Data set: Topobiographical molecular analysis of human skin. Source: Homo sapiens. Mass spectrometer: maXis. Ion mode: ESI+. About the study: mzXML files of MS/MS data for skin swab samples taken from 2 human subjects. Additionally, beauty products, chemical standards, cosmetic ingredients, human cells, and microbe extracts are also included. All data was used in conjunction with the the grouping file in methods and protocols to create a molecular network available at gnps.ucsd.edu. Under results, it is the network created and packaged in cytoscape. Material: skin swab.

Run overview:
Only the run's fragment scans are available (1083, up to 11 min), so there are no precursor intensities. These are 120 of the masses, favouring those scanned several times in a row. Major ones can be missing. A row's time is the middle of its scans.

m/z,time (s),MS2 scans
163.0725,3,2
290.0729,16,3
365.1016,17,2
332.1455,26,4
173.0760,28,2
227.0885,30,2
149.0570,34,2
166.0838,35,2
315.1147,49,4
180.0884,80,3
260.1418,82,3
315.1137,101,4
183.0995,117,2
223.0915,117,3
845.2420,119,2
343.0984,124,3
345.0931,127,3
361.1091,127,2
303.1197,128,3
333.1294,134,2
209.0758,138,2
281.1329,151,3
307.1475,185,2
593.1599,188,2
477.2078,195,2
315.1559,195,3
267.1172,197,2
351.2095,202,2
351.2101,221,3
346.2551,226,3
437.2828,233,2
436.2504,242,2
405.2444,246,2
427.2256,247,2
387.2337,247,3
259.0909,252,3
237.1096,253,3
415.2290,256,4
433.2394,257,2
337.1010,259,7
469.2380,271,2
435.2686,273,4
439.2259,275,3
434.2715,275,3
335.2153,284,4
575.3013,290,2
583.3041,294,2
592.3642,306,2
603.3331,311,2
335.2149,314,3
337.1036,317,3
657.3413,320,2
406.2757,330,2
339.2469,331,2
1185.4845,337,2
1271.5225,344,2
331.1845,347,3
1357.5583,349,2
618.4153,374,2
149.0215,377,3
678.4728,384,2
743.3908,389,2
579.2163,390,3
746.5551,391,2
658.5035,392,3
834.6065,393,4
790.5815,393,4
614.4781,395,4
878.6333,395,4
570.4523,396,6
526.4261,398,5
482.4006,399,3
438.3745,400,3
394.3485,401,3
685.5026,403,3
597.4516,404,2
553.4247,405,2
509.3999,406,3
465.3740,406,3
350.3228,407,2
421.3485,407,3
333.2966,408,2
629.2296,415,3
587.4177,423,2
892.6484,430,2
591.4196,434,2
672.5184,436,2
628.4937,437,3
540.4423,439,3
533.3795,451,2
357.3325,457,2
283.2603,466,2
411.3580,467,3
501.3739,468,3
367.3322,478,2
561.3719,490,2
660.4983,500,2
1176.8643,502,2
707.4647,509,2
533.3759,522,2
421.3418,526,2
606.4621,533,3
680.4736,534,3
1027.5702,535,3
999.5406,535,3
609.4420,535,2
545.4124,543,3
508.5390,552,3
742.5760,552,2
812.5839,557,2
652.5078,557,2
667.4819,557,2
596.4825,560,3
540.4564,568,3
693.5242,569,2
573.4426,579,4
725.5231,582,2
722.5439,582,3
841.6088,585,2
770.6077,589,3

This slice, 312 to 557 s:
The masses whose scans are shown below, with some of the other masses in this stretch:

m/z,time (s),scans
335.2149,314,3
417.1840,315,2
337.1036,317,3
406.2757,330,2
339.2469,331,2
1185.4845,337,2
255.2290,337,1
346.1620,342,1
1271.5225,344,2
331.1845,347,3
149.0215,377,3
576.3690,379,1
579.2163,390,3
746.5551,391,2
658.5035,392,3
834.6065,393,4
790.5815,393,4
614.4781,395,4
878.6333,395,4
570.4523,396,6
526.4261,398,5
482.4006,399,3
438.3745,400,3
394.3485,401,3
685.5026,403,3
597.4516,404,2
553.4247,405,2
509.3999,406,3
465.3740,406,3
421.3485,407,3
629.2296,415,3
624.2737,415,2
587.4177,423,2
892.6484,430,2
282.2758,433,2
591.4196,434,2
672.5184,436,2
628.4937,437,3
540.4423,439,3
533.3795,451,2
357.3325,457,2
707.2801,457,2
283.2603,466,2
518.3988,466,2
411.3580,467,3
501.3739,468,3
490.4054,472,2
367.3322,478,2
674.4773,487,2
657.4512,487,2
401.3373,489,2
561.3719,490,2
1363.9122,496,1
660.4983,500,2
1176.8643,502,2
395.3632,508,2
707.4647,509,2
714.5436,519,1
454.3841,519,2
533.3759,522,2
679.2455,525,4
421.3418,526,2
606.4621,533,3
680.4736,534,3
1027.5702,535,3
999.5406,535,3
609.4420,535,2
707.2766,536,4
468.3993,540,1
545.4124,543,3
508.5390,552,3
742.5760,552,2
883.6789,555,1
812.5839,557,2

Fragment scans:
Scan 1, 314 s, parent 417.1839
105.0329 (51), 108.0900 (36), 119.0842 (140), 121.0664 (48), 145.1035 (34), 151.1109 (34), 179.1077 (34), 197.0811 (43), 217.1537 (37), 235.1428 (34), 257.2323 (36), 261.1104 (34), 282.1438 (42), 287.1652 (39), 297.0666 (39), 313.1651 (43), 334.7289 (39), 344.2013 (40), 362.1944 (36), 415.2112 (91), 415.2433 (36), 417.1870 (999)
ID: Best ion formula, uncertain: C21H30NaO7+. A better scan would help confirm this.

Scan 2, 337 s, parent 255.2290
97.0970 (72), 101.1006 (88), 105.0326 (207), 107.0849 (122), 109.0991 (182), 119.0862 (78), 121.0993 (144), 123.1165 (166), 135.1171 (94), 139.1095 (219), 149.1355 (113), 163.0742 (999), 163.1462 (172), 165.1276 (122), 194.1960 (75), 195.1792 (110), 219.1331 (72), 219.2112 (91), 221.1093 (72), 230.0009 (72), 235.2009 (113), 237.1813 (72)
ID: Best ion formula, uncertain: C16H31O2+. A better scan would help confirm this. Much of the strong signal is not assigned to this ion.

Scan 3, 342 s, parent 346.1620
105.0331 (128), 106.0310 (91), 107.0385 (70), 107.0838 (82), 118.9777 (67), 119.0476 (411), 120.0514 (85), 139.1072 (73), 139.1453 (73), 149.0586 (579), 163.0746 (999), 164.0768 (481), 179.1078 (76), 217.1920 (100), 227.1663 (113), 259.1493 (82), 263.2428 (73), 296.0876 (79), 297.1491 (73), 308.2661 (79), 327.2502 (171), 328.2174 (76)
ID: Best ion formula, uncertain: C19H24NO5+. A better scan would help confirm this. Estimated probability 0.78.
Assigned peaks:
- 105.0331 C7H5O+
- 107.0838 C8H11+
- 119.0476 C8H7O+
- 149.0586 C9H9O2+
- 163.0746 C10H11O2+

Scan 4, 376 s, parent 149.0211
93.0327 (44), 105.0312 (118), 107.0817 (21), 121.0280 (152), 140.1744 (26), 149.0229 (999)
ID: Composition C8H5O3+; not identified further. Estimated probability 0.91.
Assigned peaks:
- 93.0327 C6H5O+
- 105.0312 C7H5O+
- 121.0280 C7H5O2+
- 149.0229 C8H5O3+ (precursor)

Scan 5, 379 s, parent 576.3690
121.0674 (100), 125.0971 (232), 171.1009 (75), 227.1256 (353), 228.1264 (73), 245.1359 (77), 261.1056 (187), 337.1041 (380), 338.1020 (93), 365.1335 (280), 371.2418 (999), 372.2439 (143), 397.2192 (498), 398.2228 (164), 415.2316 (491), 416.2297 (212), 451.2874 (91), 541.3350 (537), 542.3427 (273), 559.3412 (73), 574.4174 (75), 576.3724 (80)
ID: Best ion formula, uncertain: C29H54NO10+. A better scan would help confirm this. Estimated probability 0.84.
Assigned peaks:
- 125.0971 C8H13O+
- 171.1009 C9H15O3+
- 227.1256 C12H19O4+
- 245.1359 C12H21O5+
- 371.2418 C20H35O6+
- 415.2316 C21H35O8+
- 416.2297 C20H34NO8+
- 451.2874 C22H43O9+
- 541.3350 C29H49O9+
- 559.3412 C29H51O10+
- 576.3724 C29H54NO10+ (precursor)

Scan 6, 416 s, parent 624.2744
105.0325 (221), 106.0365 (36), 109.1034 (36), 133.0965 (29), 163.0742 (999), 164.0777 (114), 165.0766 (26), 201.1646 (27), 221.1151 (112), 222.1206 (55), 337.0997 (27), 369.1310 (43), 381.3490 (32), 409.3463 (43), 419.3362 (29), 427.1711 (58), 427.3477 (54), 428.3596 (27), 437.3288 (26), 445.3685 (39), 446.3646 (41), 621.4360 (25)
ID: Ion C34H42NO10+, likely [M+NH4]+ of C34H38O10; structure open. Estimated probability 0.94. Likely class: Benzene and substituted derivatives.
Assigned peaks:
- 105.0325 C7H5O+
- 163.0742 C10H11O2+
- 221.1151 C13H17O3+
- 369.1310 C21H21O6+
- 427.1711 C24H27O7+

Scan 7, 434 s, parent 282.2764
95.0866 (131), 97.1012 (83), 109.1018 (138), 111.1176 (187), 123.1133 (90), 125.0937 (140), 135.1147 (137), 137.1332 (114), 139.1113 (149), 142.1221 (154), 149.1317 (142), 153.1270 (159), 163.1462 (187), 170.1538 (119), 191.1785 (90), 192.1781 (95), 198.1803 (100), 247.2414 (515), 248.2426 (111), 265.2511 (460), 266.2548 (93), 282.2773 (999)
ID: Composition C18H36NO+; not identified further. Estimated probability 0.96.
Assigned peaks:
- 95.0866 C7H11+
- 97.1012 C7H13+
- 109.1018 C8H13+
- 111.1176 C8H15+
- 125.0937 C8H13O+
- 135.1147 C10H15+
- 137.1332 C10H17+
- 139.1113 C9H15O+
- 142.1221 C8H16NO+
- 149.1317 C11H17+
- 153.1270 C10H17O+
- 170.1538 C10H20NO+
- 247.2414 C18H31+
- 265.2511 C18H33O+
- 282.2773 C18H36NO+ (precursor)

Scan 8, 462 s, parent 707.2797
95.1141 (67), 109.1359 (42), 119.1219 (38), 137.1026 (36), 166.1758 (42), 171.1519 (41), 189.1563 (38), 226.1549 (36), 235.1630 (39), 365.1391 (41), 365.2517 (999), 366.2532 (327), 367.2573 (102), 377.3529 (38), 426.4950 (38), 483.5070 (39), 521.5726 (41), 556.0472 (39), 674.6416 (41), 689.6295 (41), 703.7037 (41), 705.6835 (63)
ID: Best ion formula, uncertain: C40H44NaO10+. Another ion of the same compound would help confirm this.

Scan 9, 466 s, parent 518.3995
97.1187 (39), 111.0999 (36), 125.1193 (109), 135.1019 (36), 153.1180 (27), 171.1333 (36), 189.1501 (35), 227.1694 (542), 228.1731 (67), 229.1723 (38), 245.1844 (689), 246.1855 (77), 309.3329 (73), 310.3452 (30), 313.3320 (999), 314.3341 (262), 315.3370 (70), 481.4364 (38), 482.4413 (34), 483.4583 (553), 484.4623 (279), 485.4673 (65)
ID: Best ion formula, uncertain: C28H56NO7+. A better scan would help confirm this. Much of the strong signal is not assigned to this ion.

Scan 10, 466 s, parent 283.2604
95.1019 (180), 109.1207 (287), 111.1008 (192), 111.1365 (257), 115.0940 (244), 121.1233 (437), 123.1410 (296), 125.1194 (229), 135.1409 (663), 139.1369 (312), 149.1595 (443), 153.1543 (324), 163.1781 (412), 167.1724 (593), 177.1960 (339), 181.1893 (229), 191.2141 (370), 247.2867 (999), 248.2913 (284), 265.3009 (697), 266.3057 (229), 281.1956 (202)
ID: Best ion formula, uncertain: C18H35O2+. A better scan would help confirm this. Much of the strong signal is not assigned to this ion.

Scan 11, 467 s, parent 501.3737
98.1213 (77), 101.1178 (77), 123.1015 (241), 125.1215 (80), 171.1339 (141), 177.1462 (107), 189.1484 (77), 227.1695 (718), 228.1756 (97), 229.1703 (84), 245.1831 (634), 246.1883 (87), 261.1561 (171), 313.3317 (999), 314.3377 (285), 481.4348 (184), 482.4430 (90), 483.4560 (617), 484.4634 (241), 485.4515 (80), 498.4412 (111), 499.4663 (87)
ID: Composition C28H53O7+; not identified further. A better scan would help confirm this. Much of the strong signal is not assigned to this ion.

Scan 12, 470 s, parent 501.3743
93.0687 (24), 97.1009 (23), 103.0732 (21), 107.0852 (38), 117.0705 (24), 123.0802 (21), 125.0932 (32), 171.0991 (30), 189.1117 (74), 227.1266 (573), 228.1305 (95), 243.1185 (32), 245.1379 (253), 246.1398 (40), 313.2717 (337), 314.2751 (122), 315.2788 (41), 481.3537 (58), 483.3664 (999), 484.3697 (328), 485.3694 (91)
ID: Best ion formula, uncertain: C28H53O7+.
Assigned peaks:
- 189.1117 C9H17O4+
- 227.1266 C12H19O4+
- 245.1379 C12H21O5+
- 313.2717 C19H37O3+
- 483.3664 C28H51O6+

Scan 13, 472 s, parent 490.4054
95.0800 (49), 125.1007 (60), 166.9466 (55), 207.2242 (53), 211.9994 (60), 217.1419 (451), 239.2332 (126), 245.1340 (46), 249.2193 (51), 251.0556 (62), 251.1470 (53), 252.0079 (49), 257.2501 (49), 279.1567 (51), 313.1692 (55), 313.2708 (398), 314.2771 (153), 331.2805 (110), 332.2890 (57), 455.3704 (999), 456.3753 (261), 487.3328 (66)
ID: Best ion formula, uncertain: C27H56NO6+.
Assigned peaks:
- 217.1419 C11H21O4+
- 239.2332 C16H31O+
- 249.2193 C17H29O+
- 251.1470 C11H23O6+
- 313.2708 C19H37O3+
- 331.2805 C19H39O4+
- 455.3704 C27H51O5+

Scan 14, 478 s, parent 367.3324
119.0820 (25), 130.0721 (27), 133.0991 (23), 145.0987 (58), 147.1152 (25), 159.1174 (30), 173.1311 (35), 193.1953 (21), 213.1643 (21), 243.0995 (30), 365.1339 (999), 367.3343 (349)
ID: Best ion formula, uncertain: C27H43+. A better scan would help confirm this. Much of the strong signal is not assigned to this ion.

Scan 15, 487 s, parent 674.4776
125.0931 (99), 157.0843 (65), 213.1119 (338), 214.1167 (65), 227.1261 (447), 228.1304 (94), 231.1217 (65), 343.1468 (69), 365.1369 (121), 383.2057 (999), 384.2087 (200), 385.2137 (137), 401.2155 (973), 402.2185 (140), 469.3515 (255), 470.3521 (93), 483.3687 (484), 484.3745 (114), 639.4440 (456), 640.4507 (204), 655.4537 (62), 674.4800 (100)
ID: Composition C36H68NO10+; not identified further. Estimated probability 0.96. Likely class: Glycerolipids.
Assigned peaks:
- 157.0843 C8H13O3+
- 213.1119 C11H17O4+
- 227.1261 C12H19O4+
- 231.1217 C11H19O5+
- 401.2155 C20H33O8+
- 469.3515 C27H49O6+
- 483.3687 C28H51O6+
- 639.4440 C36H63O9+
- 674.4800 C36H68NO10+ (precursor)

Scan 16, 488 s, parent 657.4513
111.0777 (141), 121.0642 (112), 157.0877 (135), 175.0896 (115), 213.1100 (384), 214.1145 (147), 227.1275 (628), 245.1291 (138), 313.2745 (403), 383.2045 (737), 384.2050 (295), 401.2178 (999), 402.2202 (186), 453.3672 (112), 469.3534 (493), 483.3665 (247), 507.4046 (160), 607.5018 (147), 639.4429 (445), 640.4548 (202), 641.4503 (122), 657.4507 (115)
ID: Best ion formula, uncertain: C36H65O10+.
Assigned peaks:
- 121.0642 C8H9O+
- 213.1100 C11H17O4+
- 227.1275 C12H19O4+
- 245.1291 C19H17+
- 313.2745 C19H37O3+
- 383.2045 C20H31O7+
- 401.2178 C20H33O8+
- 469.3534 C27H49O6+
- 483.3665 C28H51O6+
- 507.4046 C31H55O5+
- 639.4429 C36H63O9+
- 657.4507 C36H65O10+ (precursor)

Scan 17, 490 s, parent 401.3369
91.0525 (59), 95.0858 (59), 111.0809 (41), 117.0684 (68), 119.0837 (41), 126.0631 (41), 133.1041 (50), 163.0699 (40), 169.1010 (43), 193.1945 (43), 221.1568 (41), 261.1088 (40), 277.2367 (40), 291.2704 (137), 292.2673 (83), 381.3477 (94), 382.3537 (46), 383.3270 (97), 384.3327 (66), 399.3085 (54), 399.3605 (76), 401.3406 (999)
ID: Best ion formula, uncertain: C27H45O2+. A better scan would help confirm this.

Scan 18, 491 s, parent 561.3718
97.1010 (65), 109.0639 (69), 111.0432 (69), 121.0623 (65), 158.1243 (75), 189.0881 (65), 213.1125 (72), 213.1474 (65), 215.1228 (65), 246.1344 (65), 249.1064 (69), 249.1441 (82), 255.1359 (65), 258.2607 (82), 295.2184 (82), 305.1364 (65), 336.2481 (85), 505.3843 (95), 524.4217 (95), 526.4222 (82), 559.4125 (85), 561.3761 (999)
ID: Best ion formula, uncertain: C31H54NaO7+. Another ion of the same compound would help confirm this. Estimated probability 0.57.
Assigned peaks:
- 97.1010 C7H13+
- 109.0639 C7H9O+
- 111.0432 C6H7O2+
- 213.1125 C11H17O4+
- 215.1228 C9H20NaO4+
- 249.1064 C12H18NaO4+
- 249.1441 C13H22NaO3+
- 561.3761 C31H54NaO7+ (precursor)

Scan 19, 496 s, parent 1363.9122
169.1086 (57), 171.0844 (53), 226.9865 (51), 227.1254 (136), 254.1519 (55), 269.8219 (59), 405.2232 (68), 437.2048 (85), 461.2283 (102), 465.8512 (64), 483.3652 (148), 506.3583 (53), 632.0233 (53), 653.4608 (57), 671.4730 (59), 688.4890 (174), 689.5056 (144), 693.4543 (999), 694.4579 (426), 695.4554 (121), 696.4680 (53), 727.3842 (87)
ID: Composition C74H132NaO20+; not identified further. Another ion of the same compound would help confirm this. Much of the strong signal is not assigned to this ion.

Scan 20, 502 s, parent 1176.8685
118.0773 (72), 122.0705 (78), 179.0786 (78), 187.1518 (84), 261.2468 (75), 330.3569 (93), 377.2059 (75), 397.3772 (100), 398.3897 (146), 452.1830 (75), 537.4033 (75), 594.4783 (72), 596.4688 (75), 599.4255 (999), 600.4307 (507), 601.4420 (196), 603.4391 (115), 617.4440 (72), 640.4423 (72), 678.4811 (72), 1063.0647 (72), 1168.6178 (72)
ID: Best ion formula, uncertain: C70H120NaO12+. What was isolated is the M+1 isotope of that ion.

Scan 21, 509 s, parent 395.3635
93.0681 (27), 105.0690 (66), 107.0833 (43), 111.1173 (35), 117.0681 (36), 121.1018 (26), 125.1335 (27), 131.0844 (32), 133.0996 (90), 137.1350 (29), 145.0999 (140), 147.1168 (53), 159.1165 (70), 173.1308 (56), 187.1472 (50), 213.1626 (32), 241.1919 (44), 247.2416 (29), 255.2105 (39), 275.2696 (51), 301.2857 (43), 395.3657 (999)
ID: Best ion formula, uncertain: C29H47+. Estimated probability 0.86. Likely class: Steroids and steroid derivatives. A better scan would help confirm this.
Assigned peaks:
- 93.0681 C7H9+
- 105.0690 C8H9+
- 107.0833 C8H11+
- 111.1173 C8H15+
- 117.0681 C9H9+
- 121.1018 C9H13+
- 125.1335 C9H17+
- 131.0844 C10H11+
- 133.0996 C10H13+
- 145.0999 C11H13+
- 147.1168 C11H15+
- 159.1165 C12H15+
- 173.1308 C13H17+
- 187.1472 C14H19+
- 213.1626 C16H21+
- 241.1919 C18H25+
- 247.2416 C18H31+
- 255.2105 C19H27+
- 275.2696 C20H35+
- 301.2857 C22H37+
- 395.3657 C29H47+ (precursor)

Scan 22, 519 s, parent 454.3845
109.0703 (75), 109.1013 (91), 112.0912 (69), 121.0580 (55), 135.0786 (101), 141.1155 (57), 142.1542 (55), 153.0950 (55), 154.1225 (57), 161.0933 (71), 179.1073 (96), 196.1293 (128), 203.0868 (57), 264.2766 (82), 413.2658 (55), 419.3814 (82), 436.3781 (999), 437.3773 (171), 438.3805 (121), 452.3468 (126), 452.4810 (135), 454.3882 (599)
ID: Best ion formula, uncertain: C27H52NO4+. A better scan would help confirm this. Estimated probability 0.69.
Assigned peaks:
- 109.1013 C8H13+
- 135.0786 C9H11O+
- 154.1225 C9H16NO+
- 161.0933 C11H13O+
- 179.1073 C11H15O2+
- 436.3781 C27H50NO3+
- 454.3882 C27H52NO4+ (precursor)

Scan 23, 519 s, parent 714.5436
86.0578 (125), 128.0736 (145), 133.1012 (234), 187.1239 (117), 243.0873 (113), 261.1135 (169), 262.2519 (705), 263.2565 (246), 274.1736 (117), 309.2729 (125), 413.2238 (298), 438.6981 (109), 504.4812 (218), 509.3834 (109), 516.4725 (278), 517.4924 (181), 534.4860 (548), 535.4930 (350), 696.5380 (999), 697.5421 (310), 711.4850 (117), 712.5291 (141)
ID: A weak lead: HexCer 34:2;O3, C40H75NO9, [M+H]+. Estimated probability 0.65.
Assigned peaks:
- 86.0578 C4H8NO+
- 133.1012 C10H13+
- 262.2519 C18H32N+
- 509.3834 C30H53O6+
- 516.4725 C34H62NO2+
- 517.4924 C35H65O2+
- 534.4860 C34H64NO3+
- 696.5380 C40H74NO8+

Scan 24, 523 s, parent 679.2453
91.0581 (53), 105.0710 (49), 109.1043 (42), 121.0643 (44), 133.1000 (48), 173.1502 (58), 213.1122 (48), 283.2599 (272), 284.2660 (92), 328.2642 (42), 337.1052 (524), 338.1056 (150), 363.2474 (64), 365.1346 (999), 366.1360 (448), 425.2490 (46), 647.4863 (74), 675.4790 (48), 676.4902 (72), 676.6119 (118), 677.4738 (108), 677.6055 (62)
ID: Best ion formula, uncertain: C35H35N8O5S+. Estimated probability 0.58.
Assigned peaks:
- 91.0581 C4H11S+
- 121.0643 C8H9O+
- 133.1000 C10H13+
- 173.1502 C6H17N6+
Structure candidates for C35H34N8O5S [M+H]+, most likely first:
- [C-]#[N+]C(=Cc1cc2c(s1)-c1ccc(N(C)CCOC(=O)NCc3ccc(COc4nc(N)nc5nc[nH]c45)cc3)cc1C2(C)C)C(=O)OC (20%)
- COC(=O)C(C#N)=Cc1cc2c(s1)-c1ccc(N(C)CCOC(=O)NCc3ccc(COc4nc(N)nc5nc[nH]c45)cc3)cc1C2(C)C (12%)
- other (68%)

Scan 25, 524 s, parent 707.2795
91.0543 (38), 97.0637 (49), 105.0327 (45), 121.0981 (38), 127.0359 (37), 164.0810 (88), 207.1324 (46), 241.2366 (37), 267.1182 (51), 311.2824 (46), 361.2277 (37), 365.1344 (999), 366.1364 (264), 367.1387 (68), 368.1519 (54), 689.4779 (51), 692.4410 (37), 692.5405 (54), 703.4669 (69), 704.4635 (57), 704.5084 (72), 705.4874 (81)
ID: [2M+Na]+ of C20H22O5; best candidate, uncertain: Di(propylene glycol) dibenzoate, CC(COCC(C)OC(=O)c1ccccc1)OC(=O)c1ccccc1. Another ion of the same compound would help confirm this. Estimated probability 0.60.
Assigned peaks:
- 105.0327 C7H5O+
- 207.1324 C11H20NaO2+

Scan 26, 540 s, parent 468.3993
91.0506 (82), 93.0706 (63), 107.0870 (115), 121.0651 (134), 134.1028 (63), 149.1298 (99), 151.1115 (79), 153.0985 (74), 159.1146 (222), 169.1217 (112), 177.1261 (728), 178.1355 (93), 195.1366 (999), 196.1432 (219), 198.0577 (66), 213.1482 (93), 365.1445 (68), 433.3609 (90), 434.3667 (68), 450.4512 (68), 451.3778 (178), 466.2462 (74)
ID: Best ion formula, uncertain: C28H54NO4+. A better scan would help confirm this. Estimated probability 0.70.
Assigned peaks:
- 93.0706 C7H9+
- 121.0651 C8H9O+
- 149.1298 C11H17+
- 151.1115 C10H15O+
- 159.1146 C12H15+
- 169.1217 C10H17O2+
- 177.1261 C12H17O+
- 195.1366 C12H19O2+
- 213.1482 C12H21O3+
- 433.3609 C28H49O3+
- 451.3778 C28H51O4+

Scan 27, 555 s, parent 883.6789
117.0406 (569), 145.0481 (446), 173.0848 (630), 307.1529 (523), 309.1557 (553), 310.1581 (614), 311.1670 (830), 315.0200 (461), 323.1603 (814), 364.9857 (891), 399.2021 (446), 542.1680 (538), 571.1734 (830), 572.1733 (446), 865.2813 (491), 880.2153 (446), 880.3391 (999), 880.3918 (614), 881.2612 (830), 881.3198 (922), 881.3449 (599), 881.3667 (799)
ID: Best ion formula, uncertain: C56H92NaO6+. Another ion of the same compound would help confirm this.

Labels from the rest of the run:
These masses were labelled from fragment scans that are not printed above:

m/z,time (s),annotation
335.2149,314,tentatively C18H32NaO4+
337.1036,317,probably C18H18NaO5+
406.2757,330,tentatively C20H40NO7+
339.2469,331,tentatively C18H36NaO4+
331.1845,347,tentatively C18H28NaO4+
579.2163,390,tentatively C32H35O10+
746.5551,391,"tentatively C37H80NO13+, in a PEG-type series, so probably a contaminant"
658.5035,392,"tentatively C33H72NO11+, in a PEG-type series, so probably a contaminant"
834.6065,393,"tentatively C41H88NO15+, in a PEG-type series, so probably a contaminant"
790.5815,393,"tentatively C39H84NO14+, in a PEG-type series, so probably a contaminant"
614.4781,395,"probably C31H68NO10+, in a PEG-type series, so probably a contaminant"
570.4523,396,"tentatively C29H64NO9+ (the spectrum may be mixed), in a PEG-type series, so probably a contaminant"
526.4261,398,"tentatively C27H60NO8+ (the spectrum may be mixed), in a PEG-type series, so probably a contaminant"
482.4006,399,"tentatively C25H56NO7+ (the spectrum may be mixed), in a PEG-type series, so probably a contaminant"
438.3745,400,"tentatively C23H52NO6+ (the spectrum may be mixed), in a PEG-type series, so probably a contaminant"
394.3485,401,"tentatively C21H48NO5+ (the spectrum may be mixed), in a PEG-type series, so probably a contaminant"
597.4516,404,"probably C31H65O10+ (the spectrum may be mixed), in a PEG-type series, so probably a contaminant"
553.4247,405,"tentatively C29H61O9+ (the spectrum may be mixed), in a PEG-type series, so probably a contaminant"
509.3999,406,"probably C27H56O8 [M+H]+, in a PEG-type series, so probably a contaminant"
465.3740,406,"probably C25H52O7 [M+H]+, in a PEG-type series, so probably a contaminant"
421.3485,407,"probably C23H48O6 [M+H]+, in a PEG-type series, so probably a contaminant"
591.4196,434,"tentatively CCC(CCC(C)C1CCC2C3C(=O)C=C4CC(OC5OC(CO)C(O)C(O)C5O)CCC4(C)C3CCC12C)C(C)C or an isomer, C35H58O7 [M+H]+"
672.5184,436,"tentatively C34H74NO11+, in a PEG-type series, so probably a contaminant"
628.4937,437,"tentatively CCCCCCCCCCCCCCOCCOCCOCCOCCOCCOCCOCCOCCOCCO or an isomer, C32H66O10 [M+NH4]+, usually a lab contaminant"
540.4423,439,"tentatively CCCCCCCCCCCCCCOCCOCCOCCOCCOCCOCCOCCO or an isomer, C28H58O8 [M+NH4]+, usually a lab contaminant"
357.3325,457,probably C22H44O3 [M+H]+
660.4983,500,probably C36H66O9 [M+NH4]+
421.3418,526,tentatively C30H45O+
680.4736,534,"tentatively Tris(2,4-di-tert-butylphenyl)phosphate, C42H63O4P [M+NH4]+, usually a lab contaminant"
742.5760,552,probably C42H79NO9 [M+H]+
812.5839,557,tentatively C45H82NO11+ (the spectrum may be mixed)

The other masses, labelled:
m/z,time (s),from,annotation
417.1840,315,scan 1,tentatively C21H30NaO7+
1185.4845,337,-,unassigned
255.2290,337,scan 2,tentatively C16H31O2+ (the spectrum may be mixed)
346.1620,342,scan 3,tentatively C19H24NO5+
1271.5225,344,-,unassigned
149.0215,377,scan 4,C8H5O3+
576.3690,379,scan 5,tentatively C29H54NO10+
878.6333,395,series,"probably a PEG-type polymer or detergent, in a series 44.026 Da apart in neutral mass"
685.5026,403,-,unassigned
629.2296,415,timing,probably [M+Na]+ of the molecule that gives 624.2737 (C34H38O10)
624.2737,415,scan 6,probably C34H38O10 [M+NH4]+
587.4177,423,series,"probably a PEG-type polymer or detergent, in a series 44.026 Da apart in neutral mass"
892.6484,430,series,"probably a PEG-type polymer or detergent, in a series 44.026 Da apart in neutral mass"
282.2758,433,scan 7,C18H36NO+
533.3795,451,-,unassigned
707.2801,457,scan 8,tentatively C40H44NaO10+
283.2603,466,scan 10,tentatively C18H35O2+ (the spectrum may be mixed)
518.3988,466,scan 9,tentatively C28H56NO7+ (the spectrum may be mixed)
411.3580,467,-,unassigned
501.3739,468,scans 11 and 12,probably C28H53O7+ (the spectrum may be mixed)
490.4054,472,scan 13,tentatively C27H56NO6+
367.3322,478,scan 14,tentatively C27H43+ (the spectrum may be mixed)
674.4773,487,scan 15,C36H68NO10+
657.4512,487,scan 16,tentatively C36H65O10+
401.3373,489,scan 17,tentatively C27H45O2+
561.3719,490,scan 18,tentatively C31H54NaO7+
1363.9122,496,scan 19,probably C74H132NaO20+ (the spectrum may be mixed)
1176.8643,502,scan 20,perhaps an isotope peak of C70H120NaO12+
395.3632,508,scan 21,tentatively C29H47+
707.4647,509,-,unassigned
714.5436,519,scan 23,"tentatively HexCer 34:2;O3, C40H75NO9 [M+H]+"
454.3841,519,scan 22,tentatively C27H52NO4+
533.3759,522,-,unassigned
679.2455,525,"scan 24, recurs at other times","tentatively C35H35N8O5S+ (perhaps background, or a peak's tail)"
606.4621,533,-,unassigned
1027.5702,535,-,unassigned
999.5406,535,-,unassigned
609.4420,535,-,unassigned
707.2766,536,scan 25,"tentatively Di(propylene glycol) dibenzoate, C20H22O5 [2M+Na]+, usually a lab contaminant"
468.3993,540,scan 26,tentatively C28H54NO4+
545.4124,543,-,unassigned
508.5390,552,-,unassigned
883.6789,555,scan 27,tentatively C56H92NaO6+

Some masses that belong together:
- At 415 s, 2 masses probably come from one molecule, C34H38O10: 624.2737 [M+NH4]+ and 629.2296 [M+Na]+.